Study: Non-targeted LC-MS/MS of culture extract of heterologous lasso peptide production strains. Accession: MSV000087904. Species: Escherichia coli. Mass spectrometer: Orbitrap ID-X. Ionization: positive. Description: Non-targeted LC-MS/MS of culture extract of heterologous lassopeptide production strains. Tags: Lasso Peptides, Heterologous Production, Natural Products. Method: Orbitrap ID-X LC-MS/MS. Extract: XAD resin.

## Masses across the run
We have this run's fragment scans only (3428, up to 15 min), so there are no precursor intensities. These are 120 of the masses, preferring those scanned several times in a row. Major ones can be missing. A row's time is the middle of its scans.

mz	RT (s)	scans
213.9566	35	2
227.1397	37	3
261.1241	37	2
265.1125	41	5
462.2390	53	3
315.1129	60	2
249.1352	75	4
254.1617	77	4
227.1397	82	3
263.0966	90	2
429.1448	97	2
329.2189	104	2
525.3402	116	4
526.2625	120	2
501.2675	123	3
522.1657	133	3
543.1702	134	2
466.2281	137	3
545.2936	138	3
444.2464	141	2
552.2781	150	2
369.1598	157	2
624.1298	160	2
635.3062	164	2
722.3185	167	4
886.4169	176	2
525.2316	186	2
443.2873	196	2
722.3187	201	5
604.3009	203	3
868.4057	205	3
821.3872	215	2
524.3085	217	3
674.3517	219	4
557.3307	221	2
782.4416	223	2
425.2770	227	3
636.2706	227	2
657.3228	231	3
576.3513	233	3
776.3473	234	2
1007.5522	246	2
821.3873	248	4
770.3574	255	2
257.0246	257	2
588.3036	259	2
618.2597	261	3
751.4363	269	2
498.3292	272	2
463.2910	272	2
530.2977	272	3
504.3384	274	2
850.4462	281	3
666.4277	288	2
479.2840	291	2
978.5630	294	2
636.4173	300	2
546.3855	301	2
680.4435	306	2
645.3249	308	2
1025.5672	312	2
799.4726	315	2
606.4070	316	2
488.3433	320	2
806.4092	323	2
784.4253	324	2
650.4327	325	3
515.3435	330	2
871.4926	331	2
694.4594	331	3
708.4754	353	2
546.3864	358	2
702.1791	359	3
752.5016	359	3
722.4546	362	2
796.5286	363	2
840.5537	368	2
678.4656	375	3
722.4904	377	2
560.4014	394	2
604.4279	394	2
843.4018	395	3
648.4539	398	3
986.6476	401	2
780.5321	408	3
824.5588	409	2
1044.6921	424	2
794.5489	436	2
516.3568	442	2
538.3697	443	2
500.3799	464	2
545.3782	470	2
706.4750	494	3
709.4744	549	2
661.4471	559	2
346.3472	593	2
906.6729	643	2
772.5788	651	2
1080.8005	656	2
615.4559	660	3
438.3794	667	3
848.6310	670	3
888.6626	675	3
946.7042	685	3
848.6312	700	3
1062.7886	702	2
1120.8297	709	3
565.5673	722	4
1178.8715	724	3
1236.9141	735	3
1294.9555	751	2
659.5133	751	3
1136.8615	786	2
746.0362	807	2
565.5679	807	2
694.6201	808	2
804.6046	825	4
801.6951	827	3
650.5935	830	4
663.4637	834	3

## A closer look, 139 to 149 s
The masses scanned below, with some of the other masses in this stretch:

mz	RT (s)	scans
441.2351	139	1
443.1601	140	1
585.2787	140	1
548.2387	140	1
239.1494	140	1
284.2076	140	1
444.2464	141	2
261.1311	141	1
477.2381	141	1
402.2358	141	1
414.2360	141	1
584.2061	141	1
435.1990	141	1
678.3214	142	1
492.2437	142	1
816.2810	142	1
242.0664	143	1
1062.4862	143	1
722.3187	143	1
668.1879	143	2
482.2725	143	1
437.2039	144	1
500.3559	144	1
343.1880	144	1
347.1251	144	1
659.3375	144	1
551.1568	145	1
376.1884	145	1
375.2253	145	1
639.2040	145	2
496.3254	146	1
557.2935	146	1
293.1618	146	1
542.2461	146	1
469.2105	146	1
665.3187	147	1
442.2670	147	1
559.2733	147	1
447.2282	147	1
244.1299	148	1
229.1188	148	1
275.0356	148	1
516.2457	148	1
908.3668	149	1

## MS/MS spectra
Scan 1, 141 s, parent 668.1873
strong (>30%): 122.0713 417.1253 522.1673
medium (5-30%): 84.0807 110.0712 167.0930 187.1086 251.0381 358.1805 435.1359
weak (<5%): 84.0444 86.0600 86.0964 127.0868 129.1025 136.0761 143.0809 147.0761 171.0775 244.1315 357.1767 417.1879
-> By mass alone: 167.0930 C7H11N4O+, 122.0713 C6H8N3+, 110.0712 C5H8N3+, 84.0807 C5H10N+. No confident formula. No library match.

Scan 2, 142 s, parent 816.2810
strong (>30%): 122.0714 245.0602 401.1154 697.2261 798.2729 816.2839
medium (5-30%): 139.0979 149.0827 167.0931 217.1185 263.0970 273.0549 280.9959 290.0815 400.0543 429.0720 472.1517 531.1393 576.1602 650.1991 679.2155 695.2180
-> By mass alone: 167.0931 C7H11N4O+, 139.0979 C6H11N4+, 122.0714 C6H8N3+. No confident formula. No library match.

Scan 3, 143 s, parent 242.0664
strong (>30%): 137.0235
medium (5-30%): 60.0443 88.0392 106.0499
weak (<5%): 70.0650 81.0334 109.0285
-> Tentatively N-(2,3-Dihydroxybenzoyl)-serine, O=C(NC(CO)C(=O)O)c1cccc(O)c1O (C10H11NO6, [M+H]+). Likely class: Carboxylic acids and derivatives.
Peaks: 137.0235 = C7H5O3+; 106.0499 = C3H8NO3+; 88.0392 = C3H6NO2+; 60.0443 = C2H6NO+
Possible structures for C10H11NO6 [M+H]+ (probability): N-(2,3-Dihydroxybenzoyl)-serine, O=C(NC(CO)C(=O)O)c1cccc(O)c1O: 52%; 2-[(2,4-dihydroxybenzoyl)amino]-3-hydroxypropanoic acid, O=C(NC(CO)C(=O)O)c1ccc(O)cc1O: 14%; 2-[(2,6-dihydroxybenzoyl)amino]-3-hydroxypropanoic acid, O=C(NC(CO)C(=O)O)c1c(O)cccc1O: 7%; none of these: 27%

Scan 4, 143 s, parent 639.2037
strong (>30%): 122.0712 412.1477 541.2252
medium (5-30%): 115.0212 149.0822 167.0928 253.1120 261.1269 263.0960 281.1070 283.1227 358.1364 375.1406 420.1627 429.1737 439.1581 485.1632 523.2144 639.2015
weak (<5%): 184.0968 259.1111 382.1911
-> Mass differences fit H3PO4 to 541.2252. By mass alone: 167.0928 C7H11N4O+, 149.0822 C7H9N4+, 122.0712 C6H8N3+. No confident formula. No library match.

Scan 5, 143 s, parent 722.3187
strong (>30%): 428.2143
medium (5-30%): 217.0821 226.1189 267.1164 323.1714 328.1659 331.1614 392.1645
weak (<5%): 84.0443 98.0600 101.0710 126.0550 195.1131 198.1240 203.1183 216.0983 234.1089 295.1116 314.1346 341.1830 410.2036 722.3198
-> Ion formula probably C32H48N7O10S+.
Peaks: 722.3198 = C32H48N7O10S+ precursor; 428.2143 = C18H30N5O7+; 226.1189 = C10H16N3O3+; 217.0821 = C8H13N2O5+; 216.0983 = C8H14N3O4+; 203.1183 = C12H15N2O+
Possible structures for C32H47N7O10S [M+H]+ (probability): CS(=O)CCC(N)C(=O)NC(Cc1ccccc1)C(=O)N1CCCC1C(=O)N1CCCC1C(=O)NC(CCC(N)=O)C(=O)NC(CO)C(=O)O (in silico): 10%; none of these: 90%

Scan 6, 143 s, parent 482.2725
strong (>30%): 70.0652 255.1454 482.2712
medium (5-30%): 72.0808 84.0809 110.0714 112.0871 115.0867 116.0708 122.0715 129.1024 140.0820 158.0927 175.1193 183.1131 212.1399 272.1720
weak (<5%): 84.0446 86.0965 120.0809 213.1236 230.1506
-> C21H36N7O6+; most likely C21H35N7O6 as [M+H]+. No structure assigned. Likely class: Polypeptides.
Peaks: 482.2712 = C21H36N7O6+ precursor; 272.1720 = C11H22N5O3+; 255.1454 = C11H19N4O3+; 230.1506 = C10H20N3O3+; 212.1399 = C10H18N3O2+; 183.1131 = C9H15N2O2+; 175.1193 = C6H15N4O2+; 158.0927 = C6H12N3O2+; 140.0820 = C6H10N3O+; 129.1024 = C6H13N2O+; 122.0715 = C6H8N3+; 116.0708 = C5H10NO2+; 115.0867 = C5H11N2O+; 112.0871 = C5H10N3+; 110.0714 = C5H8N3+; 86.0965 = C5H12N+; 84.0809 = C5H10N+; 72.0808 = C4H10N+; 70.0652 = C4H8N+

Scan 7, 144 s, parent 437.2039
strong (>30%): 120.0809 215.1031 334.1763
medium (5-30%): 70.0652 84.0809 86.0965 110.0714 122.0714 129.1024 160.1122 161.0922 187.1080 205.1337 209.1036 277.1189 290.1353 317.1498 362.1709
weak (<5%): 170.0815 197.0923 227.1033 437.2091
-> C20H29N4O7+; most likely C20H28N4O7 as [M+H]+. No structure assigned.
Peaks: 362.1709 = C18H24N3O5+ (C2H5NO2 lost); 334.1763 = C17H24N3O4+; 317.1498 = C17H21N2O4+; 290.1353 = C11H20N3O6+; 277.1189 = C14H17N2O4+; 227.1033 = C10H15N2O4+; 215.1031 = C9H15N2O4+; 209.1036 = C9H13N4O2+; 205.1337 = C12H17N2O+; 197.0923 = C9H13N2O3+; 187.1080 = C8H15N2O3+; 170.0815 = C8H12NO3+; 161.0922 = C6H13N2O3+; 160.1122 = C11H14N+; 129.1024 = C6H13N2O+; 122.0714 = C6H8N3+; 120.0809 = C8H10N+; 110.0714 = C5H8N3+; 86.0965 = C5H12N+; 84.0809 = C5H10N+; 70.0652 = C4H8N+

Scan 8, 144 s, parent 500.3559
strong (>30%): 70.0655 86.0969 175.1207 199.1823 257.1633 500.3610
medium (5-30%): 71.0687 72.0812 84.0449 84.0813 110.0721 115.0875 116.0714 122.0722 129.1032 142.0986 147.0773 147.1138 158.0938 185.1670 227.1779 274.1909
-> By mass alone: 86.0969 C5H12N+, 84.0813 C5H10N+, 84.0449 C4H6NO+, 72.0812 C4H10N+, 70.0655 C4H8N+. Commonly read as 86.0969 (leucine or isoleucine immonium), 84.0813 (lysine or pipecolate immonium), 70.0655 (proline immonium), though other structures fit. No confident formula. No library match.

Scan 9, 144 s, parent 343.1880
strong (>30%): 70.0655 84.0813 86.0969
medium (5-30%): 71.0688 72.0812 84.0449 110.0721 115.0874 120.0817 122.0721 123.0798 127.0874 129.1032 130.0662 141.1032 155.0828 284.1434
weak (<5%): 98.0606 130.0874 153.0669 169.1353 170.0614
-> Ion formula probably C17H23N6O2+. Another ion of the same compound would help confirm this.
Peaks: 153.0669 = C7H9N2O2+; 141.1032 = C7H13N2O+; 129.1032 = C6H13N2O+; 127.0874 = C6H11N2O+; 123.0798 = C8H11O+; 122.0721 = C6H8N3+; 120.0817 = C8H10N+; 115.0874 = C5H11N2O+; 110.0721 = C5H8N3+; 98.0606 = C5H8NO+; 86.0969 = C5H12N+; 84.0813 = C5H10N+; 84.0449 = C4H6NO+; 72.0812 = C4H10N+; 70.0655 = C4H8N+

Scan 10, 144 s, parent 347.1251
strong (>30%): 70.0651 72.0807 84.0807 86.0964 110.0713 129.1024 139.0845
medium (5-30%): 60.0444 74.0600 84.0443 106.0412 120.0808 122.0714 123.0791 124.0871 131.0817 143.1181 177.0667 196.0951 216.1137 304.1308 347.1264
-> By mass alone: 143.1181 C7H15N2O+, 131.0817 C5H11N2O2+, 129.1024 C6H13N2O+, 124.0871 C6H10N3+, 122.0714 C6H8N3+, 120.0808 C8H10N+, 110.0713 C5H8N3+, 86.0964 C5H12N+, 84.0807 C5H10N+, 84.0443 C4H6NO+, 74.0600 C3H8NO+, 72.0807 C4H10N+, 70.0651 C4H8N+, 60.0444 C2H6NO+. Commonly read as 120.0808 (phenylalanine immonium), 110.0713 (histidine immonium), 86.0964 (leucine or isoleucine immonium), though other structures fit. No confident formula. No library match.

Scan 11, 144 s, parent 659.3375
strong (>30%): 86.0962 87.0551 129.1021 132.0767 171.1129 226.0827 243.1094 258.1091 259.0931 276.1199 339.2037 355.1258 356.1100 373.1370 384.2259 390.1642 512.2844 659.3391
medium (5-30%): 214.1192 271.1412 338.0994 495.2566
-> C27H47N8O11+; most likely C27H46N8O11 as [M+H]+. No structure assigned.
Peaks: 659.3391 = C27H47N8O11+ precursor; 214.1192 = C9H16N3O3+; 171.1129 = C8H15N2O2+; 132.0767 = C4H10N3O2+; 129.1021 = C6H13N2O+; 87.0551 = C3H7N2O+; 86.0962 = C5H12N+
Possible structures for C27H46N8O11 [M+H]+ (probability): CCC(C)C(N)C(=O)NCC(=O)NC(C(=O)NC(CC(N)=O)C(=O)NC(CCC(N)=O)C(=O)NC(CCC(=O)O)C(=O)O)C(C)C (in silico): 16%; none of these: 84%

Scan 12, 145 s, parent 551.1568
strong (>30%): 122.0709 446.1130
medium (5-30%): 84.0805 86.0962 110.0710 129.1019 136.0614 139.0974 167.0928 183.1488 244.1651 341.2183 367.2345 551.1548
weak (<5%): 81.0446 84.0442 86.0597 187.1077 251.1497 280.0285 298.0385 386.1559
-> By mass alone: 167.0928 C7H11N4O+, 139.0974 C6H11N4+, 122.0709 C6H8N3+, 110.0710 C5H8N3+, 86.0962 C5H12N+, 84.0805 C5H10N+. No confident formula. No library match.

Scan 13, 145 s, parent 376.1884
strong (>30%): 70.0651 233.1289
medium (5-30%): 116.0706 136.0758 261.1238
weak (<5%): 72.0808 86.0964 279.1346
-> [M+H]+ of C19H25N3O5; a weak lead is Pro-Tyr-Pro, O=C(NC(Cc1ccc(O)cc1)C(=O)N1CCCC1C(=O)O)C1CCCN1 or something close to it.
Peaks: 261.1238 = C14H17N2O3+; 233.1289 = C13H17N2O2+; 136.0758 = C8H10NO+; 116.0706 = C5H10NO2+; 70.0651 = C4H8N+

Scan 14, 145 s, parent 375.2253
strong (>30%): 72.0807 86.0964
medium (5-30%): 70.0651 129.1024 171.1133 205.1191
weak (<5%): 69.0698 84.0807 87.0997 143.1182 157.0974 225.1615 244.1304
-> Composition C16H31N4O6+; not identified further.
Peaks: 205.1191 = C8H17N2O4+; 171.1133 = C8H15N2O2+; 157.0974 = C7H13N2O2+; 143.1182 = C7H15N2O+; 129.1024 = C6H13N2O+; 86.0964 = C5H12N+; 72.0807 = C4H10N+; 70.0651 = C4H8N+

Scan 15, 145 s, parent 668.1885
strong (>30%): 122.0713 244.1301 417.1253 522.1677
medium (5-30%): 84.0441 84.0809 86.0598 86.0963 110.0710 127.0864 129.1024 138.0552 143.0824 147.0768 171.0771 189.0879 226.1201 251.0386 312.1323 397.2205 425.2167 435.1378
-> By mass alone: 147.0768 C5H11N2O3+, 138.0552 C7H8NO2+, 129.1024 C6H13N2O+, 127.0864 C6H11N2O+, 122.0713 C6H8N3+, 110.0710 C5H8N3+, 86.0963 C5H12N+, 86.0598 C4H8NO+, 84.0809 C5H10N+, 84.0441 C4H6NO+. No confident formula. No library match.

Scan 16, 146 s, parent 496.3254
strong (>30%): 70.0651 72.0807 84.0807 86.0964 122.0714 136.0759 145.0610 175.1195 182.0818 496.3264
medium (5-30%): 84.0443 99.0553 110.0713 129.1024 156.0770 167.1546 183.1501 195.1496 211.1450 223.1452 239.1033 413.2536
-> By mass alone: 167.1546 C10H19N2+, 156.0770 C6H10N3O2+, 145.0610 C5H9N2O3+, 136.0759 C8H10NO+, 129.1024 C6H13N2O+, 122.0714 C6H8N3+, 110.0713 C5H8N3+, 99.0553 C4H7N2O+, 86.0964 C5H12N+, 84.0807 C5H10N+, 84.0443 C4H6NO+, 72.0807 C4H10N+, 70.0651 C4H8N+. Commonly read as 136.0759 (tyrosine immonium), 110.0713 (histidine immonium), 84.0807 (lysine or pipecolate immonium), though other structures fit. No confident formula. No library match.

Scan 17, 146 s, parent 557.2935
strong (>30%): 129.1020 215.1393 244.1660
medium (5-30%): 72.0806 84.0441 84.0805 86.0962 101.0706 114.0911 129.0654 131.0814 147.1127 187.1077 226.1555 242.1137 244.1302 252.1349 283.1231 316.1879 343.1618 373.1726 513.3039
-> Ion formula probably C24H41N6O9+.
Peaks: 513.3039 = C23H41N6O7+ (CO2 lost); 373.1726 = C15H25N4O7+; 343.1618 = C14H23N4O6+; 316.1879 = C14H26N3O5+; 283.1231 = C20H15N2+; 252.1349 = C12H18N3O3+; 244.1660 = C11H22N3O3+; 244.1302 = C10H18N3O4+; 242.1137 = C10H16N3O4+; 226.1555 = C11H20N3O2+; 215.1393 = C10H19N2O3+; 187.1077 = C8H15N2O3+; 147.1127 = C6H15N2O2+; 131.0814 = C5H11N2O2+; 129.1020 = C6H13N2O+; 129.0654 = C5H9N2O2+; 114.0911 = C6H12NO+; 101.0706 = C4H9N2O+; 86.0962 = C5H12N+; 84.0805 = C5H10N+; 84.0441 = C4H6NO+; 72.0806 = C4H10N+

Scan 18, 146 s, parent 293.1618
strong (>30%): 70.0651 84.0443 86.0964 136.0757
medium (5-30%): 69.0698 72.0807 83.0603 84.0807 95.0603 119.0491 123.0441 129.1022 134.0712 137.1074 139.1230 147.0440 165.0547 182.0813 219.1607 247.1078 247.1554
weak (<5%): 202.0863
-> Mass differences fit C2H2O3 to 219.1607. Ranked ion formulas (unconfirmed): C14H21N4O3+, score 0.84. If right, neutral C14H20N4O3, [M+H]+. Assuming C14H21N4O3+: assigned product ions: 247.1554 C13H19N4O+, 247.1078 C13H15N2O3+, 219.1607 C12H19N4+, 202.0863 C12H12NO2+, 182.0813 C9H12NO3+, 165.0547 C9H9O3+, 147.0440 C9H7O2+, 139.1230 C8H15N2+, 137.1074 C8H13N2+, 136.0757 C8H10NO+, 134.0712 C7H8N3+, 129.1022 C6H13N2O+, 123.0441 C7H7O2+, 119.0491 C8H7O+, 95.0603 C5H7N2+, 86.0964 C5H12N+, 84.0807 C5H10N+, 84.0443 C4H6NO+, 83.0603 C4H7N2+, 72.0807 C4H10N+, 70.0651 C4H8N+, 69.0698 C5H9+. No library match.

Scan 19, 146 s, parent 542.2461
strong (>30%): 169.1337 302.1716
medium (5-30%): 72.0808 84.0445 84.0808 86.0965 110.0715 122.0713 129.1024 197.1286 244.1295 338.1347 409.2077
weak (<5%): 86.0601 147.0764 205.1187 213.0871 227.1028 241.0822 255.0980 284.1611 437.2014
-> C23H36N5O10+; most likely C23H35N5O10 as [M+H]+. No structure assigned. Likely class: Polypeptides.
Peaks: 338.1347 = C15H20N3O6+; 302.1716 = C13H24N3O5+; 284.1611 = C13H22N3O4+; 244.1295 = C10H18N3O4+; 241.0822 = C10H13N2O5+; 227.1028 = C10H15N2O4+; 213.0871 = C9H13N2O4+; 197.1286 = C10H17N2O2+; 169.1337 = C9H17N2O+; 129.1024 = C6H13N2O+; 122.0713 = C6H8N3+; 110.0715 = C5H8N3+; 86.0965 = C5H12N+; 84.0808 = C5H10N+; 84.0445 = C4H6NO+; 72.0808 = C4H10N+
Possible structures for C23H35N5O10 [M+H]+ (probability): CC(C)C(NC(=O)C1CCCN1C(=O)C(CCC(=O)O)NC(=O)C1CCC(=O)N1)C(=O)NC(CO)C(=O)O (in silico): 10%; none of these: 90%

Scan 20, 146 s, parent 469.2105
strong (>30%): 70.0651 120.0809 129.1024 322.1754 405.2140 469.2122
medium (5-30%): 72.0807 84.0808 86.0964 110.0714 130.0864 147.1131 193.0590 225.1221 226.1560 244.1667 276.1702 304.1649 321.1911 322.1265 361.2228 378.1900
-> By mass alone: 147.1131 C6H15N2O2+, 130.0864 C6H12NO2+, 129.1024 C6H13N2O+, 120.0809 C8H10N+, 110.0714 C5H8N3+, 86.0964 C5H12N+, 84.0808 C5H10N+, 72.0807 C4H10N+, 70.0651 C4H8N+. Commonly read as 120.0809 (phenylalanine immonium), 84.0808 (lysine or pipecolate immonium), 70.0651 (proline immonium), though other structures fit. Ranked ion formulas (unconfirmed): C24H29N4O6+, score 0.10. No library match.

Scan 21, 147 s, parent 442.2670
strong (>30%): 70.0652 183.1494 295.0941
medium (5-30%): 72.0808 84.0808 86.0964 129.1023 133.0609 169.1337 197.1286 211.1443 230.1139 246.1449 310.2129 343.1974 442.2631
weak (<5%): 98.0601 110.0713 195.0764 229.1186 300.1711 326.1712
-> C20H36N5O6+; most likely C20H35N5O6 as [M+H]+. No structure assigned.
Peaks: 442.2631 = C20H36N5O6+ precursor; 343.1974 = C15H27N4O5+ (C5H9NO lost); 310.2129 = C16H28N3O3+; 246.1449 = C10H20N3O4+; 230.1139 = C9H16N3O4+; 211.1443 = C11H19N2O2+; 197.1286 = C10H17N2O2+; 183.1494 = C10H19N2O+; 169.1337 = C9H17N2O+; 133.0609 = C4H9N2O3+; 129.1023 = C6H13N2O+; 98.0601 = C5H8NO+; 86.0964 = C5H12N+; 84.0808 = C5H10N+; 72.0808 = C4H10N+; 70.0652 = C4H8N+

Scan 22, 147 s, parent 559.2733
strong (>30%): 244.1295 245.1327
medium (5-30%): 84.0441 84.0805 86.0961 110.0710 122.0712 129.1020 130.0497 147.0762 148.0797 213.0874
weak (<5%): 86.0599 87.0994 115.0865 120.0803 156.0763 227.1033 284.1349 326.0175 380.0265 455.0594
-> C23H39N6O10+; most likely C23H38N6O10 as [M+H]+. No structure assigned.
Peaks: 245.1327 = C19H17+; 244.1295 = C10H18N3O4+; 213.0874 = C9H13N2O4+; 156.0763 = C6H10N3O2+; 147.0762 = C5H11N2O3+; 130.0497 = C5H8NO3+; 129.1020 = C6H13N2O+; 122.0712 = C6H8N3+; 110.0710 = C5H8N3+; 86.0961 = C5H12N+; 86.0599 = C4H8NO+; 84.0805 = C5H10N+; 84.0441 = C4H6NO+

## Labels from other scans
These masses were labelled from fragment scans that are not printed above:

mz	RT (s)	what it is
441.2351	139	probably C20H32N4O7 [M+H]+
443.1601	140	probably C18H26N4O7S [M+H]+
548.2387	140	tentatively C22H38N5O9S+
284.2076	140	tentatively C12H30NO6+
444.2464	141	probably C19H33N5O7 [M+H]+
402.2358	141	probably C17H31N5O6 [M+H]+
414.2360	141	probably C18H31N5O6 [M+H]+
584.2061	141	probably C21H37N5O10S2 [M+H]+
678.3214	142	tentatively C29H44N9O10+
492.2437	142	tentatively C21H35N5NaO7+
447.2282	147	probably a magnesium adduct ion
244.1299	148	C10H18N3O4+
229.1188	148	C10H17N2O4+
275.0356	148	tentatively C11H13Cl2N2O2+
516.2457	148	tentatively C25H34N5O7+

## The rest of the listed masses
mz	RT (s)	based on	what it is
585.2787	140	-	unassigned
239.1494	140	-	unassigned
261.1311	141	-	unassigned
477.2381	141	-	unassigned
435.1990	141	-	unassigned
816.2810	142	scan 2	unassigned
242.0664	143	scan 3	tentatively N-(2,3-Dihydroxybenzoyl)-serine, C10H11NO6 [M+H]+
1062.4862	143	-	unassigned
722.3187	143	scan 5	tentatively C32H48N7O10S+
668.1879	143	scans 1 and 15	unassigned
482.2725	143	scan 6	probably C21H35N7O6 [M+H]+
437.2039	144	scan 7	probably C20H28N4O7 [M+H]+
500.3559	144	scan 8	unassigned
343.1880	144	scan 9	tentatively C17H23N6O2+
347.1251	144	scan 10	unassigned
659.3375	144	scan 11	probably C27H46N8O11 [M+H]+
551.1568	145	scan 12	unassigned
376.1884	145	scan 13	tentatively Pro-Tyr-Pro or an isomer, C19H25N3O5 [M+H]+
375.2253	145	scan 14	C16H31N4O6+
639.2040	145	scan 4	unassigned
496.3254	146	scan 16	unassigned
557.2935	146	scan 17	tentatively C24H41N6O9+
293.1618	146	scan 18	unassigned
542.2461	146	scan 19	probably C23H35N5O10 [M+H]+
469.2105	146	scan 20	unassigned
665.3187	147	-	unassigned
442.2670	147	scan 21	probably C20H35N5O6 [M+H]+
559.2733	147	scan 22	probably C23H38N6O10 [M+H]+
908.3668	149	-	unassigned